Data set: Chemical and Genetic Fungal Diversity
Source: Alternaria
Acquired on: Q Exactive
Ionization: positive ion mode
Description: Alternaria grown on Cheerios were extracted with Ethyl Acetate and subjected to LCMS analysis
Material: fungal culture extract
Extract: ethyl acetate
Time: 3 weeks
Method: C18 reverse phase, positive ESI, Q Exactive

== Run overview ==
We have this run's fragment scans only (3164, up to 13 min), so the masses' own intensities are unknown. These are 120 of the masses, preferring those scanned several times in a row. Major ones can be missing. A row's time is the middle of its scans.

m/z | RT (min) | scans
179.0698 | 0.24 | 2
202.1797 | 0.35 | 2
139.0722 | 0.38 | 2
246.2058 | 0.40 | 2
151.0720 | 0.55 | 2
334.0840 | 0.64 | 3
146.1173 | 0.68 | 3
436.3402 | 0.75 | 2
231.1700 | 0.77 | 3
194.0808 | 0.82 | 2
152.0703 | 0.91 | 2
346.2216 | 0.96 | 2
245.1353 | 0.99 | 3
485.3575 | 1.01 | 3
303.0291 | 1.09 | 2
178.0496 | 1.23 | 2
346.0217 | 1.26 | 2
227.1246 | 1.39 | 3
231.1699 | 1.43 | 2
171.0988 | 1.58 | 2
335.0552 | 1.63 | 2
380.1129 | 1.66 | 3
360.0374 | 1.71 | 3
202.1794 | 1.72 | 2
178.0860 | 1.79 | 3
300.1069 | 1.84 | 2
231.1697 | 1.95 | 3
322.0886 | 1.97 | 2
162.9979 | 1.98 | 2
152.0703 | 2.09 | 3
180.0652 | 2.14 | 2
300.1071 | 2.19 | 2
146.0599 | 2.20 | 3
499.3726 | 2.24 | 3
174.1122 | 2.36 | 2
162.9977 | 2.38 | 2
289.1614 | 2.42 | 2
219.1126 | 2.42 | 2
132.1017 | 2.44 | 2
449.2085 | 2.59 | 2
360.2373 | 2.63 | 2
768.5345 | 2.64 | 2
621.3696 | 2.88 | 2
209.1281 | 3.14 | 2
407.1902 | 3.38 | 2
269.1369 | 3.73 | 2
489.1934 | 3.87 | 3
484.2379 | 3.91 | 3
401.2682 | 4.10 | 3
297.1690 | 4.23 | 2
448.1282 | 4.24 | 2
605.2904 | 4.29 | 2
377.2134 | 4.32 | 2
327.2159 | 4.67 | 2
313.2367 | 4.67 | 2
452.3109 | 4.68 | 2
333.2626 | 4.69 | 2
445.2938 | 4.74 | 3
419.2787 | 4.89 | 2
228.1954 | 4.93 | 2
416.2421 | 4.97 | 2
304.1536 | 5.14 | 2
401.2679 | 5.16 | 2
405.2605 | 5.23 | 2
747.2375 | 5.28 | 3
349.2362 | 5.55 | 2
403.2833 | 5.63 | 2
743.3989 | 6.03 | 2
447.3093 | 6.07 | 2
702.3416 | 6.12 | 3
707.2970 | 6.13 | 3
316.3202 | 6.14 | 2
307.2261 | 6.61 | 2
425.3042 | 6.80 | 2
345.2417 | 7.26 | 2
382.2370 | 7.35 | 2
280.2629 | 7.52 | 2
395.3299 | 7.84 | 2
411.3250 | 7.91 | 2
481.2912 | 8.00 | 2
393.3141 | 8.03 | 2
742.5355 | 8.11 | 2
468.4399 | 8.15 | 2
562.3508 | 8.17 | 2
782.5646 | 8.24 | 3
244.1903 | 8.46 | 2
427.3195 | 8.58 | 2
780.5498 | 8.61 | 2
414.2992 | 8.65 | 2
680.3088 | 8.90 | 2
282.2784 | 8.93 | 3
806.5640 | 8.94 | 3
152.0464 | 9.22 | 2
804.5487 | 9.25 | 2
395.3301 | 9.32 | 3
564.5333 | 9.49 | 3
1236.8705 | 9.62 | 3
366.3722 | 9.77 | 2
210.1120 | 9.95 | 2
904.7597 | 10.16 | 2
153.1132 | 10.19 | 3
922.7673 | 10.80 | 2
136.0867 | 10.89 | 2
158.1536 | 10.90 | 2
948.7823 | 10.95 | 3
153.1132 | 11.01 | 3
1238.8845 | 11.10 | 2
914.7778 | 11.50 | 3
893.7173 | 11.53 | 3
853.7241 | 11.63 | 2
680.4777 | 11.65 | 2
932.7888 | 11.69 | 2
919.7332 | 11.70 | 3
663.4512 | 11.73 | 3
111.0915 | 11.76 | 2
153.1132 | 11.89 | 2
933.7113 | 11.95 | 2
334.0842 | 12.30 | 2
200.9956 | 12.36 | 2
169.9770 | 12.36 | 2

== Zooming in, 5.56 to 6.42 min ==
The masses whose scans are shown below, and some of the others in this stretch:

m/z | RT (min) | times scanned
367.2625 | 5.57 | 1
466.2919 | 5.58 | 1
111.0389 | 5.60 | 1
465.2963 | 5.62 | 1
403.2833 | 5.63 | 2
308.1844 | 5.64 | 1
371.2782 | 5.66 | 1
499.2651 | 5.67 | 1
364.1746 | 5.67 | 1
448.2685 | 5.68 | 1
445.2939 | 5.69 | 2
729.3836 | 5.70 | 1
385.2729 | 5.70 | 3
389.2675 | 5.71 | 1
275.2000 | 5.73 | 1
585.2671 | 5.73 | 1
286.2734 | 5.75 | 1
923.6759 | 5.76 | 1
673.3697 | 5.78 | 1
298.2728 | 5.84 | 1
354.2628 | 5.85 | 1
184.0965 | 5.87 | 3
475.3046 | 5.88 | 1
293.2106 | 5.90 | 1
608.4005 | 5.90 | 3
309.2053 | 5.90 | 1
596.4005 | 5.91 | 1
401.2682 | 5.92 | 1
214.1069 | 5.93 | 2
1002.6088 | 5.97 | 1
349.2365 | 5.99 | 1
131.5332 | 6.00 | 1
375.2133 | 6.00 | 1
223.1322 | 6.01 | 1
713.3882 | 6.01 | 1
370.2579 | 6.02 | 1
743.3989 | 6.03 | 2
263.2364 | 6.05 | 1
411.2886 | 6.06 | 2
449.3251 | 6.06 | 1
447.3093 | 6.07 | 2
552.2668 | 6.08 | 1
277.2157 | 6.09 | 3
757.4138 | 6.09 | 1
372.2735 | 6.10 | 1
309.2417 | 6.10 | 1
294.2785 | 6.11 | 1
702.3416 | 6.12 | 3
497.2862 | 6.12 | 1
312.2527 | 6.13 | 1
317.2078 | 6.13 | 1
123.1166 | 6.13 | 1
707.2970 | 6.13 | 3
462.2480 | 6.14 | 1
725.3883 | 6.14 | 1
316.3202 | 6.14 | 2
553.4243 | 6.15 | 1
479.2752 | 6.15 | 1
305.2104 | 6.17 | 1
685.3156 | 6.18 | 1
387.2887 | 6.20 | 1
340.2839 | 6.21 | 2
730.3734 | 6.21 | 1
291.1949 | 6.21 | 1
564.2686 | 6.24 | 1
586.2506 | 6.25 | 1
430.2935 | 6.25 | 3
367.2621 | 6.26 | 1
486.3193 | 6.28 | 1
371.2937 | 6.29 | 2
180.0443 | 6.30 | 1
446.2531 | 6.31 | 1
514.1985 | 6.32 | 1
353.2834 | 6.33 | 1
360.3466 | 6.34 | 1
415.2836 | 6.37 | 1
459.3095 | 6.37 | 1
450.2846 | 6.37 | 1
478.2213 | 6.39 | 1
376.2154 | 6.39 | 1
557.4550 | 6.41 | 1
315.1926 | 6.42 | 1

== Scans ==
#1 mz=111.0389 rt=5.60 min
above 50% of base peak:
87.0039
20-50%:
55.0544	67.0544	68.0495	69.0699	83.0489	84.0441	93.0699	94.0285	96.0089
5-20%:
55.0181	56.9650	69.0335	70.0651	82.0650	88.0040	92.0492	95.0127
No formula scored well. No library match.

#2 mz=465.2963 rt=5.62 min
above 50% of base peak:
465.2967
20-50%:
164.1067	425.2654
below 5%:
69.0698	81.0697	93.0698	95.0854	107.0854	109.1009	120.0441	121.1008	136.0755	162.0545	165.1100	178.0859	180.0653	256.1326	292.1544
By mass alone: 164.1067 C10H14NO+, 136.0755 C8H10NO+. No formula scored well. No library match.

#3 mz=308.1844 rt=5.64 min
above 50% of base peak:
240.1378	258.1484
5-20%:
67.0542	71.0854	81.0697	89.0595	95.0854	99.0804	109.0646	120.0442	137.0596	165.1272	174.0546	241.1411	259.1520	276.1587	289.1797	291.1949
Composition C17H26NO4+; not identified further. A better scan would help confirm this. (p = 0.94).
Assigned peaks: 67.0542 = C5H7+; 71.0854 = C5H11+; 81.0697 = C6H9+; 95.0854 = C7H11+; 99.0804 = C6H11O+; 109.0646 = C7H9O+; 120.0442 = C7H6NO+; 137.0596 = C8H9O2+; 165.1272 = C11H17O+; 240.1378 = C16H18NO+; 258.1484 = C16H20NO2+; 276.1587 = C16H22NO3+

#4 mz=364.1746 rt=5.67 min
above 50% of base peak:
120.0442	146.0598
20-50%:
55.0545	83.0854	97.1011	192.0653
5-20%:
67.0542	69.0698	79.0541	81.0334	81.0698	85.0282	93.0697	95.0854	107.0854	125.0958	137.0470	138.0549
Composition C19H26NO6+; not identified further. (p = 0.97).
Assigned peaks: 55.0545 = C4H7+; 67.0542 = C5H7+; 69.0698 = C5H9+; 79.0541 = C6H7+; 81.0334 = C5H5O+; 81.0698 = C6H9+; 83.0854 = C6H11+; 85.0282 = C4H5O2+; 93.0697 = C7H9+; 95.0854 = C7H11+; 97.1011 = C7H13+; 107.0854 = C8H11+; 120.0442 = C7H6NO+; 125.0958 = C8H13O+; 137.0470 = C7H7NO2+•; 138.0549 = C7H8NO2+; 146.0598 = C9H8NO+; 192.0653 = C10H10NO3+

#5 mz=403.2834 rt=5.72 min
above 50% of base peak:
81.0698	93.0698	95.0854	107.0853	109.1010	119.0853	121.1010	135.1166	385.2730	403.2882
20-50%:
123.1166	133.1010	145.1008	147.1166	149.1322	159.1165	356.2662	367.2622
Formula C25H38O4, ion [M+H]+. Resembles terpestacin (CC1=CCC2(C)C(=O)C(=O)C(=C(C)CO)C2CCC(C)C(O)CCC(C)=CCC1) but not peak for peak; possibly an isomer.
Assigned peaks: 81.0698 = C6H9+; 93.0698 = C7H9+; 95.0854 = C7H11+; 107.0853 = C8H11+; 109.1010 = C8H13+; 119.0853 = C9H11+; 123.1166 = C9H15+; 133.1010 = C10H13+; 135.1166 = C10H15+; 145.1008 = C11H13+; 147.1166 = C11H15+; 149.1322 = C11H17+; 159.1165 = C12H15+; 367.2622 = C25H35O2+; 385.2730 = C25H37O3+; 403.2882 = C25H39O4+ (precursor)

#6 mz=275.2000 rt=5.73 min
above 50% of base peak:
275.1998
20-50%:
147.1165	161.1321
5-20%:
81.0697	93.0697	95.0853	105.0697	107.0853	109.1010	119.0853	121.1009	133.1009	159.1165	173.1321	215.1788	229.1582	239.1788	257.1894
Composition C18H27O2+; not identified further. (p = 1.00). Likely class: Fatty Acyls.
Assigned peaks: 81.0697 = C6H9+; 93.0697 = C7H9+; 95.0853 = C7H11+; 105.0697 = C8H9+; 107.0853 = C8H11+; 109.1010 = C8H13+; 119.0853 = C9H11+; 133.1009 = C10H13+; 147.1165 = C11H15+; 159.1165 = C12H15+; 161.1321 = C12H17+; 173.1321 = C13H17+; 215.1788 = C16H23+; 229.1582 = C16H21O+; 239.1788 = C18H23+; 257.1894 = C18H25O+; 275.1998 = C18H27O2+ (precursor)

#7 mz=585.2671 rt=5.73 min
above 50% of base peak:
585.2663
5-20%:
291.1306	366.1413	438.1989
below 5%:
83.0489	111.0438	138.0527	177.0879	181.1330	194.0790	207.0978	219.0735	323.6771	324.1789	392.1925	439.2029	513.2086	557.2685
Likely formula C31H38N4O6 ([M+Na]+, ion C31H38N4NaO6+). (p = 0.94).
Assigned peaks: 83.0489 = C5H7O+; 111.0438 = C6H7O2+; 138.0527 = C5H9NNaO2+; 177.0879 = C9H14NaO2+; 181.1330 = C10H17N2O+; 194.0790 = C8H13NNaO3+; 219.0735 = C9H12N2NaO3+; 291.1306 = C13H20N2NaO4+; 366.1413 = C18H21N3NaO4+; 392.1925 = C21H27N3NaO3+; 438.1989 = C22H29N3NaO5+; 513.2086 = C27H30N4NaO5+; 585.2663 = C31H38N4NaO6+ (precursor)

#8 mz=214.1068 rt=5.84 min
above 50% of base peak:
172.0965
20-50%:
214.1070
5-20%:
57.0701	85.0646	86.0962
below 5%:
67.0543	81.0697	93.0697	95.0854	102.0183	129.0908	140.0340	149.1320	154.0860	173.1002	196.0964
Composition C10H16NO4+; not identified further. (p = 1.00).
Assigned peaks: 57.0701 = C4H9+; 81.0697 = C6H9+; 85.0646 = C5H9O+; 86.0962 = C5H12N+; 172.0965 = C8H14NO3+; 196.0964 = C10H14NO3+; 214.1070 = C10H16NO4+ (precursor)

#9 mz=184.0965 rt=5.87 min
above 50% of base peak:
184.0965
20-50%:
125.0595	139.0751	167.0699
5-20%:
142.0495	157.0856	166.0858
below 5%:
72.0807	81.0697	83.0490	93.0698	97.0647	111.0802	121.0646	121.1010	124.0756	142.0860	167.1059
Likely formula C9H13NO3 ([M+H]+, ion C9H14NO3+). (p = 0.92).
Assigned peaks: 72.0807 = C4H10N+; 81.0697 = C6H9+; 83.0490 = C5H7O+; 93.0698 = C7H9+; 97.0647 = C6H9O+; 111.0802 = C7H11O+; 121.0646 = C8H9O+; 124.0756 = C7H10NO+; 125.0595 = C7H9O2+; 139.0751 = C8H11O2+; 142.0495 = C6H8NO3+; 142.0860 = C7H12NO2+; 157.0856 = C8H13O3+; 166.0858 = C9H12NO2+; 167.0699 = C9H11O3+; 184.0965 = C9H14NO3+ (precursor)
Ranked candidates for C9H13NO3 [M+H]+: 3-Aipta, CC(=O)C1=C(O)C(C(C)C)NC1=O, p=0.15; none of these, p=0.85

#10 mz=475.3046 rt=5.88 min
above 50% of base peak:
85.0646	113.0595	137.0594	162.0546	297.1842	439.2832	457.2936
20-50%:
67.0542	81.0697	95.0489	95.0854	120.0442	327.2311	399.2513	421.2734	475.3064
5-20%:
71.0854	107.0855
Composition C28H43O6+; not identified further. (p = 0.99).
Assigned peaks: 67.0542 = C5H7+; 71.0854 = C5H11+; 81.0697 = C6H9+; 85.0646 = C5H9O+; 95.0489 = C6H7O+; 95.0854 = C7H11+; 107.0855 = C8H11+; 113.0595 = C6H9O2+; 137.0594 = C8H9O2+; 297.1842 = C20H25O2+; 327.2311 = C22H31O2+; 399.2513 = C25H35O4+; 421.2734 = C28H37O3+; 439.2832 = C28H39O4+; 457.2936 = C28H41O5+; 475.3064 = C28H43O6+ (precursor)

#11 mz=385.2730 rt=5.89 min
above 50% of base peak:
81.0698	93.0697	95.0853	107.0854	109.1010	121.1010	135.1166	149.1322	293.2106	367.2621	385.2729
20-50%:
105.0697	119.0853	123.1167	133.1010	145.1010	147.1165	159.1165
Level 2: terpestacin | C25H38O4 | [M+H-H2O]+ | CC1=CCC2(C)C(=O)C(O)=C(C(C)CO)C2CC=C(C)C(O)CCC(C)=CCC1. Class: Organooxygen compounds.
Assigned peaks: 81.0698 = C6H9+; 93.0697 = C7H9+; 95.0853 = C7H11+; 105.0697 = C8H9+; 107.0854 = C8H11+; 109.1010 = C8H13+; 119.0853 = C9H11+; 123.1167 = C9H15+; 133.1010 = C10H13+; 135.1166 = C10H15+; 145.1010 = C11H13+; 147.1165 = C11H15+; 149.1322 = C11H17+; 159.1165 = C12H15+; 367.2621 = C25H35O2+; 385.2729 = C25H37O3+ (precursor)

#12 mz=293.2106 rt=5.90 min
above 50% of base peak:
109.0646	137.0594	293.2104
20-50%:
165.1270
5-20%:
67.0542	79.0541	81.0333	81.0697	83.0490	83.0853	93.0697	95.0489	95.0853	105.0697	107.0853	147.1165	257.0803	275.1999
Composition C18H29O3+; not identified further. Possibly formed in the source. (p = 0.99).
Assigned peaks: 67.0542 = C5H7+; 79.0541 = C6H7+; 81.0333 = C5H5O+; 81.0697 = C6H9+; 83.0490 = C5H7O+; 83.0853 = C6H11+; 93.0697 = C7H9+; 95.0489 = C6H7O+; 95.0853 = C7H11+; 105.0697 = C8H9+; 107.0853 = C8H11+; 109.0646 = C7H9O+; 137.0594 = C8H9O2+; 147.1165 = C11H15+; 165.1270 = C11H17O+; 275.1999 = C18H27O2+; 293.2104 = C18H29O3+ (precursor)

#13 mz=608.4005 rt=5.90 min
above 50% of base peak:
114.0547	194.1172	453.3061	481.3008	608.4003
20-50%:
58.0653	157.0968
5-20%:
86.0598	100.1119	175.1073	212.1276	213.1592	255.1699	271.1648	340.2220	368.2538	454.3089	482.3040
Composition C31H54N5O7+; not identified further. (p = 1.00). Likely class: Peptidomimetics.
Assigned peaks: 58.0653 = C3H8N+; 86.0598 = C4H8NO+; 100.1119 = C6H14N+; 114.0547 = C5H8NO2+; 157.0968 = C7H13N2O2+; 175.1073 = C7H15N2O3+; 194.1172 = C11H16NO2+; 212.1276 = C11H18NO3+; 213.1592 = C11H21N2O2+; 255.1699 = C13H23N2O3+; 271.1648 = C13H23N2O4+; 340.2220 = C17H30N3O4+; 368.2538 = C19H34N3O4+; 453.3061 = C23H41N4O5+; 481.3008 = C24H41N4O6+; 608.4003 = C31H54N5O7+ (precursor)

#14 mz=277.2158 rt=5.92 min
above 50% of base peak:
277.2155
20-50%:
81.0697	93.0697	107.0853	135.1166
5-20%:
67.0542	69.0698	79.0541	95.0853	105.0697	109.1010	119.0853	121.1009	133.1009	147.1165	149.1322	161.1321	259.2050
Composition C18H29O2+; not identified further. (p = 1.00).
Assigned peaks: 67.0542 = C5H7+; 69.0698 = C5H9+; 79.0541 = C6H7+; 81.0697 = C6H9+; 93.0697 = C7H9+; 95.0853 = C7H11+; 105.0697 = C8H9+; 107.0853 = C8H11+; 109.1010 = C8H13+; 119.0853 = C9H11+; 133.1009 = C10H13+; 135.1166 = C10H15+; 147.1165 = C11H15+; 149.1322 = C11H17+; 161.1321 = C12H17+; 259.2050 = C18H27O+; 277.2155 = C18H29O2+ (precursor)

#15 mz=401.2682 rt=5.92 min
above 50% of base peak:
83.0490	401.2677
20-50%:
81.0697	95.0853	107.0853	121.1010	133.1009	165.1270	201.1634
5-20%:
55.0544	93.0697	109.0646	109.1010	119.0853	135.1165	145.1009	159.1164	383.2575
Likely formula C25H36O4 ([M+H]+, ion C25H37O4+). (p = 0.73). Likely class: Prenol lipids.
Assigned peaks: 55.0544 = C4H7+; 81.0697 = C6H9+; 83.0490 = C5H7O+; 93.0697 = C7H9+; 95.0853 = C7H11+; 107.0853 = C8H11+; 109.0646 = C7H9O+; 109.1010 = C8H13+; 119.0853 = C9H11+; 133.1009 = C10H13+; 135.1165 = C10H15+; 145.1009 = C11H13+; 159.1164 = C12H15+; 165.1270 = C11H17O+; 201.1634 = C15H21+; 383.2575 = C25H35O3+; 401.2677 = C25H37O4+ (precursor)

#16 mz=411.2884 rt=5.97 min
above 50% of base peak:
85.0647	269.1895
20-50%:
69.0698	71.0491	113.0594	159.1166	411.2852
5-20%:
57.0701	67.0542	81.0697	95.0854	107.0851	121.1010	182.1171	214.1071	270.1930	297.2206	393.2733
Composition C27H39O3+; not identified further. (p = 1.00). Likely class: Steroids and steroid derivatives.
Assigned peaks: 57.0701 = C4H9+; 67.0542 = C5H7+; 69.0698 = C5H9+; 71.0491 = C4H7O+; 81.0697 = C6H9+; 85.0647 = C5H9O+; 95.0854 = C7H11+; 107.0851 = C8H11+; 113.0594 = C6H9O2+; 159.1166 = C12H15+; 269.1895 = C19H25O+; 297.2206 = C21H29O+; 411.2852 = C27H39O3+ (precursor)

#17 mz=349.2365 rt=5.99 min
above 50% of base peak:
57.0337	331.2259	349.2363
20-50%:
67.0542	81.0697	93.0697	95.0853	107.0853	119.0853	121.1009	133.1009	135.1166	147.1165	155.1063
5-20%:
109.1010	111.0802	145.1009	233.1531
Composition C21H33O4+; not identified further. (p = 0.99).
Assigned peaks: 57.0337 = C3H5O+; 67.0542 = C5H7+; 81.0697 = C6H9+; 93.0697 = C7H9+; 95.0853 = C7H11+; 107.0853 = C8H11+; 109.1010 = C8H13+; 111.0802 = C7H11O+; 119.0853 = C9H11+; 133.1009 = C10H13+; 135.1166 = C10H15+; 145.1009 = C11H13+; 147.1165 = C11H15+; 155.1063 = C9H15O2+; 233.1531 = C15H21O2+; 331.2259 = C21H31O3+; 349.2363 = C21H33O4+ (precursor)

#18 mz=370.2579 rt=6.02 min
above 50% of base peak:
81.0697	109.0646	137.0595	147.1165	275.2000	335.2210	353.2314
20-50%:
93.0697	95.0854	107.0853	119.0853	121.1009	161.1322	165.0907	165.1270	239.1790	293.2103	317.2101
Likely formula C20H32O5 ([M+NH4]+, ion C20H36NO5+). (p = 0.92).
Assigned peaks: 81.0697 = C6H9+; 93.0697 = C7H9+; 95.0854 = C7H11+; 107.0853 = C8H11+; 109.0646 = C7H9O+; 119.0853 = C9H11+; 137.0595 = C8H9O2+; 147.1165 = C11H15+; 161.1322 = C12H17+; 165.0907 = C10H13O2+; 165.1270 = C11H17O+; 239.1790 = C18H23+; 275.2000 = C18H27O2+; 293.2103 = C18H29O3+; 317.2101 = C20H29O3+; 335.2210 = C20H31O4+; 353.2314 = C20H33O5+

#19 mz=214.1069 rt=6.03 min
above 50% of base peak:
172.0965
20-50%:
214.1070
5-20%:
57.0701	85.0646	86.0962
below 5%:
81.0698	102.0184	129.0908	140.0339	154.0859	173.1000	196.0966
Composition C10H16NO4+; not identified further. (p = 1.00).
Assigned peaks: 57.0701 = C4H9+; 85.0646 = C5H9O+; 86.0962 = C5H12N+; 172.0965 = C8H14NO3+; 196.0966 = C10H14NO3+; 214.1070 = C10H16NO4+ (precursor)

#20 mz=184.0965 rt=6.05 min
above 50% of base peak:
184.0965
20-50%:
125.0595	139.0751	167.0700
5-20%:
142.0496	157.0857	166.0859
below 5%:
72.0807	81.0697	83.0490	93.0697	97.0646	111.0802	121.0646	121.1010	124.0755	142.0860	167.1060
Likely formula C9H13NO3 ([M+H]+, ion C9H14NO3+). (p = 0.92).
Assigned peaks: 72.0807 = C4H10N+; 81.0697 = C6H9+; 83.0490 = C5H7O+; 93.0697 = C7H9+; 97.0646 = C6H9O+; 111.0802 = C7H11O+; 121.0646 = C8H9O+; 124.0755 = C7H10NO+; 125.0595 = C7H9O2+; 139.0751 = C8H11O2+; 142.0496 = C6H8NO3+; 142.0860 = C7H12NO2+; 157.0857 = C8H13O3+; 166.0859 = C9H12NO2+; 167.0700 = C9H11O3+; 184.0965 = C9H14NO3+ (precursor)
Ranked candidates for C9H13NO3 [M+H]+: 3-Aipta, CC(=O)C1=C(O)C(C(C)C)NC1=O, p=0.15; none of these, p=0.85

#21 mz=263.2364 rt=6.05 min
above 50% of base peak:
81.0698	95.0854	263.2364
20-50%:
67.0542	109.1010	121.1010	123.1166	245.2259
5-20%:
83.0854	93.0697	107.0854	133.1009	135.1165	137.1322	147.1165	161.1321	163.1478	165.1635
Composition C18H31O+; not identified further. (p = 1.00). Likely class: Fatty Acyls.
Assigned peaks: 67.0542 = C5H7+; 81.0698 = C6H9+; 83.0854 = C6H11+; 93.0697 = C7H9+; 95.0854 = C7H11+; 107.0854 = C8H11+; 109.1010 = C8H13+; 123.1166 = C9H15+; 133.1009 = C10H13+; 135.1165 = C10H15+; 137.1322 = C10H17+; 147.1165 = C11H15+; 161.1321 = C12H17+; 163.1478 = C12H19+; 165.1635 = C12H21+; 245.2259 = C18H29+; 263.2364 = C18H31O+ (precursor)

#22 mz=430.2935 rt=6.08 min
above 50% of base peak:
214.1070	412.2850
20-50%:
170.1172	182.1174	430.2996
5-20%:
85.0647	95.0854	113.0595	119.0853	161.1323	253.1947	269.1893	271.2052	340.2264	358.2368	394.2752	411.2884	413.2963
[M+H]+ of C26H39NO4; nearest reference CCC(C)c1c(O)c(C(=O)C2C3C(C)CC(C)CC3C=CC2C2(C)OC2C)c(O)n1C, or a close isomer.
Assigned peaks: 95.0854 = C7H11+; 119.0853 = C9H11+; 161.1323 = C12H17+; 170.1172 = C9H16NO2+; 182.1174 = C10H16NO2+; 214.1070 = C10H16NO4+; 340.2264 = C22H30NO2+; 358.2368 = C22H32NO3+; 412.2850 = C26H38NO3+

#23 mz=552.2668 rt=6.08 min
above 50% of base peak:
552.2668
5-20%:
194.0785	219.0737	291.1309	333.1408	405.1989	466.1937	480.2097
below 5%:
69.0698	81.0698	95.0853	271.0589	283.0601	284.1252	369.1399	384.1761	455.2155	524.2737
Likely formula C28H39N3O7 ([M+Na]+, ion C28H39N3NaO7+). (p = 0.99). Likely class: Peptidomimetics.
Assigned peaks: 69.0698 = C5H9+; 81.0698 = C6H9+; 95.0853 = C7H11+; 194.0785 = C8H13NNaO3+; 219.0737 = C9H12N2NaO3+; 271.0589 = C15H11O5+; 283.0601 = C16H11O5+; 284.1252 = C15H19NNaO3+; 291.1309 = C13H20N2NaO4+; 333.1408 = C15H22N2NaO5+; 405.1989 = C19H30N2NaO6+; 466.1937 = C23H29N3NaO6+; 480.2097 = C24H31N3NaO6+; 524.2737 = C27H39N3NaO6+; 552.2668 = C28H39N3NaO7+ (precursor)

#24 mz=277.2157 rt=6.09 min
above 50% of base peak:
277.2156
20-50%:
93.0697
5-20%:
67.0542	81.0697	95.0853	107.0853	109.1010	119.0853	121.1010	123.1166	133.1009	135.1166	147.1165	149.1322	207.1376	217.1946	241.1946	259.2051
Composition C18H29O2+; not identified further. (p = 1.00). Likely class: Fatty Acyls.
Assigned peaks: 67.0542 = C5H7+; 81.0697 = C6H9+; 93.0697 = C7H9+; 95.0853 = C7H11+; 107.0853 = C8H11+; 109.1010 = C8H13+; 119.0853 = C9H11+; 123.1166 = C9H15+; 133.1009 = C10H13+; 135.1166 = C10H15+; 147.1165 = C11H15+; 149.1322 = C11H17+; 207.1376 = C13H19O2+; 217.1946 = C16H25+; 241.1946 = C18H25+; 259.2051 = C18H27O+; 277.2156 = C18H29O2+ (precursor)

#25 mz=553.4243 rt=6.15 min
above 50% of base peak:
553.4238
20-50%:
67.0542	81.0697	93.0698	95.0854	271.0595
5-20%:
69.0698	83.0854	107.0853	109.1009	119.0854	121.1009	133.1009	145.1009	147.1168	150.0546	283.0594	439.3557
Composition C36H57O4+; not identified further. (p = 0.98).
Assigned peaks: 67.0542 = C5H7+; 69.0698 = C5H9+; 81.0697 = C6H9+; 83.0854 = C6H11+; 93.0698 = C7H9+; 95.0854 = C7H11+; 107.0853 = C8H11+; 109.1009 = C8H13+; 119.0854 = C9H11+; 133.1009 = C10H13+; 145.1009 = C11H13+; 147.1168 = C11H15+; 439.3557 = C30H47O2+; 553.4238 = C36H57O4+ (precursor)

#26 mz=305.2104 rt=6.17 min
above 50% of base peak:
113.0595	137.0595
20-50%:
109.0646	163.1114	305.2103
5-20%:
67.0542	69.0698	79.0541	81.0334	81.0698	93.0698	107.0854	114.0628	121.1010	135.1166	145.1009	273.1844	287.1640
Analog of Nandrolone (CC12CCC3C4CCC(=O)C=C4CCC3C1CCC2O); mass difference +30.0106, +CH2O. That gives C19H28O3 ([M+H]+). Treat the relationship as a lead only.
Assigned peaks: 67.0542 = C5H7+; 69.0698 = C5H9+; 79.0541 = C6H7+; 81.0698 = C6H9+; 93.0698 = C7H9+; 107.0854 = C8H11+; 109.0646 = C7H9O+; 113.0595 = C6H9O2+; 135.1166 = C10H15+; 137.0595 = C8H9O2+; 145.1009 = C11H13+; 163.1114 = C11H15O+; 305.2103 = C19H29O3+ (precursor)

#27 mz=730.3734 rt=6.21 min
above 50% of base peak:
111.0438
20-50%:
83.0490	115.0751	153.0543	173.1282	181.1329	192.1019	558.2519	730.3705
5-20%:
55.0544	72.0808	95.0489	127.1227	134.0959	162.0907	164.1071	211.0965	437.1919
By mass alone: 173.1282 C8H17N2O2+, 164.1071 C10H14NO+, 153.0543 C8H9O3+, 134.0959 C9H12N+, 127.1227 C7H15N2+, 115.0751 C6H11O2+, 111.0438 C6H7O2+, 95.0489 C6H7O+, 83.0490 C5H7O+, 72.0808 C4H10N+, 55.0544 C4H7+. No formula scored well. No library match.

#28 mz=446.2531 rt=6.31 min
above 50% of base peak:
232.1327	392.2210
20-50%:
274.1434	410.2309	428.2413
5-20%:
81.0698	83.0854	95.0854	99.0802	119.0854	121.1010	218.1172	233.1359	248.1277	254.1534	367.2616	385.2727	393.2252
Composition C25H36NO6+; not identified further. (p = 0.96).
Assigned peaks: 81.0698 = C6H9+; 83.0854 = C6H11+; 95.0854 = C7H11+; 99.0802 = C6H11O+; 119.0854 = C9H11+; 218.1172 = C13H16NO2+; 232.1327 = C14H18NO2+; 248.1277 = C14H18NO3+; 254.1534 = C17H20NO+; 274.1434 = C16H20NO3+; 392.2210 = C25H30NO3+; 410.2309 = C25H32NO4+; 428.2413 = C25H34NO5+

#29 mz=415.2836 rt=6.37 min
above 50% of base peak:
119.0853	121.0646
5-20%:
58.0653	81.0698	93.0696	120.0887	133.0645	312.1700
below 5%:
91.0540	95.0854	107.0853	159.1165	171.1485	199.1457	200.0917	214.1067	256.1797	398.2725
Likely formula C26H38O4 ([M+H]+, ion C26H39O4+). (p = 0.82).
Assigned peaks: 81.0698 = C6H9+; 93.0696 = C7H9+; 95.0854 = C7H11+; 107.0853 = C8H11+; 119.0853 = C9H11+; 121.0646 = C8H9O+; 133.0645 = C9H9O+; 159.1165 = C12H15+

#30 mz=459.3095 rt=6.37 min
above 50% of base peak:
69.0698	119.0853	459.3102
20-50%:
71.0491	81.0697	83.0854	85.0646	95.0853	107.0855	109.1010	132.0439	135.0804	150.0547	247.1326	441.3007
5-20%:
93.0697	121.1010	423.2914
Composition C28H43O5+; not identified further. (p = 1.00).
Assigned peaks: 69.0698 = C5H9+; 71.0491 = C4H7O+; 81.0697 = C6H9+; 83.0854 = C6H11+; 85.0646 = C5H9O+; 93.0697 = C7H9+; 95.0853 = C7H11+; 107.0855 = C8H11+; 109.1010 = C8H13+; 119.0853 = C9H11+; 135.0804 = C9H11O+; 247.1326 = C15H19O3+; 441.3007 = C28H41O4+; 459.3102 = C28H43O5+ (precursor)

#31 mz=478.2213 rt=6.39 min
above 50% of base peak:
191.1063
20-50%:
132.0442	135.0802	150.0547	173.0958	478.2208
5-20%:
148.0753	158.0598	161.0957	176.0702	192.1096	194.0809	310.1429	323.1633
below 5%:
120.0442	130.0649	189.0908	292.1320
Likely formula C28H31NO6 ([M+H]+, ion C28H32NO6+). (p = 0.92). Likely class: Benzene and substituted derivatives.
Assigned peaks: 120.0442 = C7H6NO+; 130.0649 = C9H8N+; 132.0442 = C8H6NO+; 135.0802 = C9H11O+; 148.0753 = C9H10NO+; 150.0547 = C8H8NO2+; 158.0598 = C10H8NO+; 161.0957 = C11H13O+; 173.0958 = C12H13O+; 176.0702 = C10H10NO2+; 189.0908 = C12H13O2+; 191.1063 = C12H15O2+; 194.0809 = C10H12NO3+; 310.1429 = C19H20NO3+; 323.1633 = C21H23O3+; 478.2208 = C28H32NO6+ (precursor)
Ranked candidates for C28H31NO6 [M+H]+: CC(C)(c1ccc(OCC(O)CNc2ccccc2C(=O)O)cc1)c1ccc(OCC2CO2)cc1 (in silico), p=0.22; none of these, p=0.78

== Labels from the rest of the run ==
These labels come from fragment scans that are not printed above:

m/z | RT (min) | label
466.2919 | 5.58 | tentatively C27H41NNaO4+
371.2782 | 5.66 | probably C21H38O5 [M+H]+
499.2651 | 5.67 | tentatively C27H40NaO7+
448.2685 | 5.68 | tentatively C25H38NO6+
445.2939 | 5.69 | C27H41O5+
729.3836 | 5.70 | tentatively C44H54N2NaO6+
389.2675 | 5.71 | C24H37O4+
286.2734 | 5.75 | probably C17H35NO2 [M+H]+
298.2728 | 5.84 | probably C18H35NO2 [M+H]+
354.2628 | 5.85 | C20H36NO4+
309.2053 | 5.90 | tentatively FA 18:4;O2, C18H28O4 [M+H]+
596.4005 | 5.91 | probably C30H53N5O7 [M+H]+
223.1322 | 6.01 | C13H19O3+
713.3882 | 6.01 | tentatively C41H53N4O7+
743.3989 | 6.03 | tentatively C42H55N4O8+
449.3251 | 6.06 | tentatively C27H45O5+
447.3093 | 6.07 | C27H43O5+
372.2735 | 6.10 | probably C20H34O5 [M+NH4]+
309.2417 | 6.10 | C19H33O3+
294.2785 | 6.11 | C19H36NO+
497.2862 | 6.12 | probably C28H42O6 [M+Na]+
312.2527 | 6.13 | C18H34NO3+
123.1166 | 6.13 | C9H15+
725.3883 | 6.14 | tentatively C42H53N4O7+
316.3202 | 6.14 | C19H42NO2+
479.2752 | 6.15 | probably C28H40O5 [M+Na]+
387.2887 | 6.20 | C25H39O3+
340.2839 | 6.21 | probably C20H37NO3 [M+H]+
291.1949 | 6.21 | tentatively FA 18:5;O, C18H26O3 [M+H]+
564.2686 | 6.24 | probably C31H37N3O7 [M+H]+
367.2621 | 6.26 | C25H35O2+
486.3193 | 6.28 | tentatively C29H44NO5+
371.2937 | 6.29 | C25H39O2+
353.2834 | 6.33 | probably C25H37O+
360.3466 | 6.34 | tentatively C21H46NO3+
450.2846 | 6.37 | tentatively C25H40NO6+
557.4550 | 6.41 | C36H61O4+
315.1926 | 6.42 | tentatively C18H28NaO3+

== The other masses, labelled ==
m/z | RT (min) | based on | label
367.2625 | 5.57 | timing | probably [M+H-2H2O]+ of the molecule that gives 403.2833 (tentatively terpestacin or an isomer)
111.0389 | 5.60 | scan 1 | unknown
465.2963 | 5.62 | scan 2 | unknown
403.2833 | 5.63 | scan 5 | tentatively terpestacin or an isomer, C25H38O4 [M+H]+
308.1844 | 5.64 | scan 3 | probably C17H26NO4+
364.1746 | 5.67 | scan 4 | C19H26NO6+
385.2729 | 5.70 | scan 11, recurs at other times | putatively terpestacin, C25H38O4 [M+H-H2O]+ (perhaps background, or a peak's tail)
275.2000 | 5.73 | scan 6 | C18H27O2+
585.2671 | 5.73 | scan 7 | probably C31H38N4O6 [M+Na]+
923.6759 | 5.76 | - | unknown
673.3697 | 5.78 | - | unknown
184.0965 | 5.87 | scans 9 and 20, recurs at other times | probably C9H13NO3 [M+H]+ (perhaps background, or a peak's tail)
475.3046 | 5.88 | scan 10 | C28H43O6+
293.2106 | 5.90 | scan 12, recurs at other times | C18H29O3+ (perhaps background, or a peak's tail)
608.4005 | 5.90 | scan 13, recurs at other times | C31H54N5O7+ (perhaps background, or a peak's tail)
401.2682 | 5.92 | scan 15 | probably C25H36O4 [M+H]+
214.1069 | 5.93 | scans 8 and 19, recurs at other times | C10H16NO4+ (perhaps background, or a peak's tail)
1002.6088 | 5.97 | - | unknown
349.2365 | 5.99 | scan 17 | C21H33O4+
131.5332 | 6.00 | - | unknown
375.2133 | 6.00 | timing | probably [M+Na]+ of the molecule that gives 370.2579 (C20H32O5)
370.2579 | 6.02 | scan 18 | probably C20H32O5 [M+NH4]+
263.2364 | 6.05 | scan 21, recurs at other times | C18H31O+ (perhaps background, or a peak's tail)
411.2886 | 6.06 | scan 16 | C27H39O3+
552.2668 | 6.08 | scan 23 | probably C28H39N3O7 [M+Na]+
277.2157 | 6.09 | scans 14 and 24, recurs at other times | C18H29O2+ (perhaps background, or a peak's tail)
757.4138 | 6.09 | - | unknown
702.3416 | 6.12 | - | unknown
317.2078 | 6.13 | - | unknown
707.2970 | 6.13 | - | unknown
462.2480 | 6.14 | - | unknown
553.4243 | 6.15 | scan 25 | C36H57O4+
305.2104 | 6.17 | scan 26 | probably C19H28O3 [M+H]+
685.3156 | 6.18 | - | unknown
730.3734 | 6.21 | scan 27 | unknown
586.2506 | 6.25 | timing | probably [M+Na]+ of the molecule that gives 564.2686 (C31H37N3O7)
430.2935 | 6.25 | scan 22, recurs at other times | tentatively CCC(C)c1c(O)c(C(=O)C2C3C(C)CC(C)CC3C=CC2C2(C)OC2C)c(O)n1C or an isomer, C26H39NO4 [M+H]+ (perhaps background, or a peak's tail)
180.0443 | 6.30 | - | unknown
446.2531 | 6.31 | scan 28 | C25H36NO6+
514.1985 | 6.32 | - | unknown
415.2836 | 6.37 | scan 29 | probably C26H38O4 [M+H]+
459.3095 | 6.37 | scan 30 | C28H43O5+
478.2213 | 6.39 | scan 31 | probably C28H31NO6 [M+H]+
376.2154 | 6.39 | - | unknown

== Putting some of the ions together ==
- At 5.63 min, 2 masses probably come from one molecule, tentatively terpestacin or an isomer (C25H38O4): 403.2833 [M+H]+ and 367.2625 [M+H-2H2O]+.
- At 6.02 min, 2 masses probably come from one molecule, C20H32O5: 370.2579 [M+NH4]+ and 375.2133 [M+Na]+.
- At 6.24 min, 2 masses probably come from one molecule, C31H37N3O7: 564.2686 [M+H]+ and 586.2506 [M+Na]+.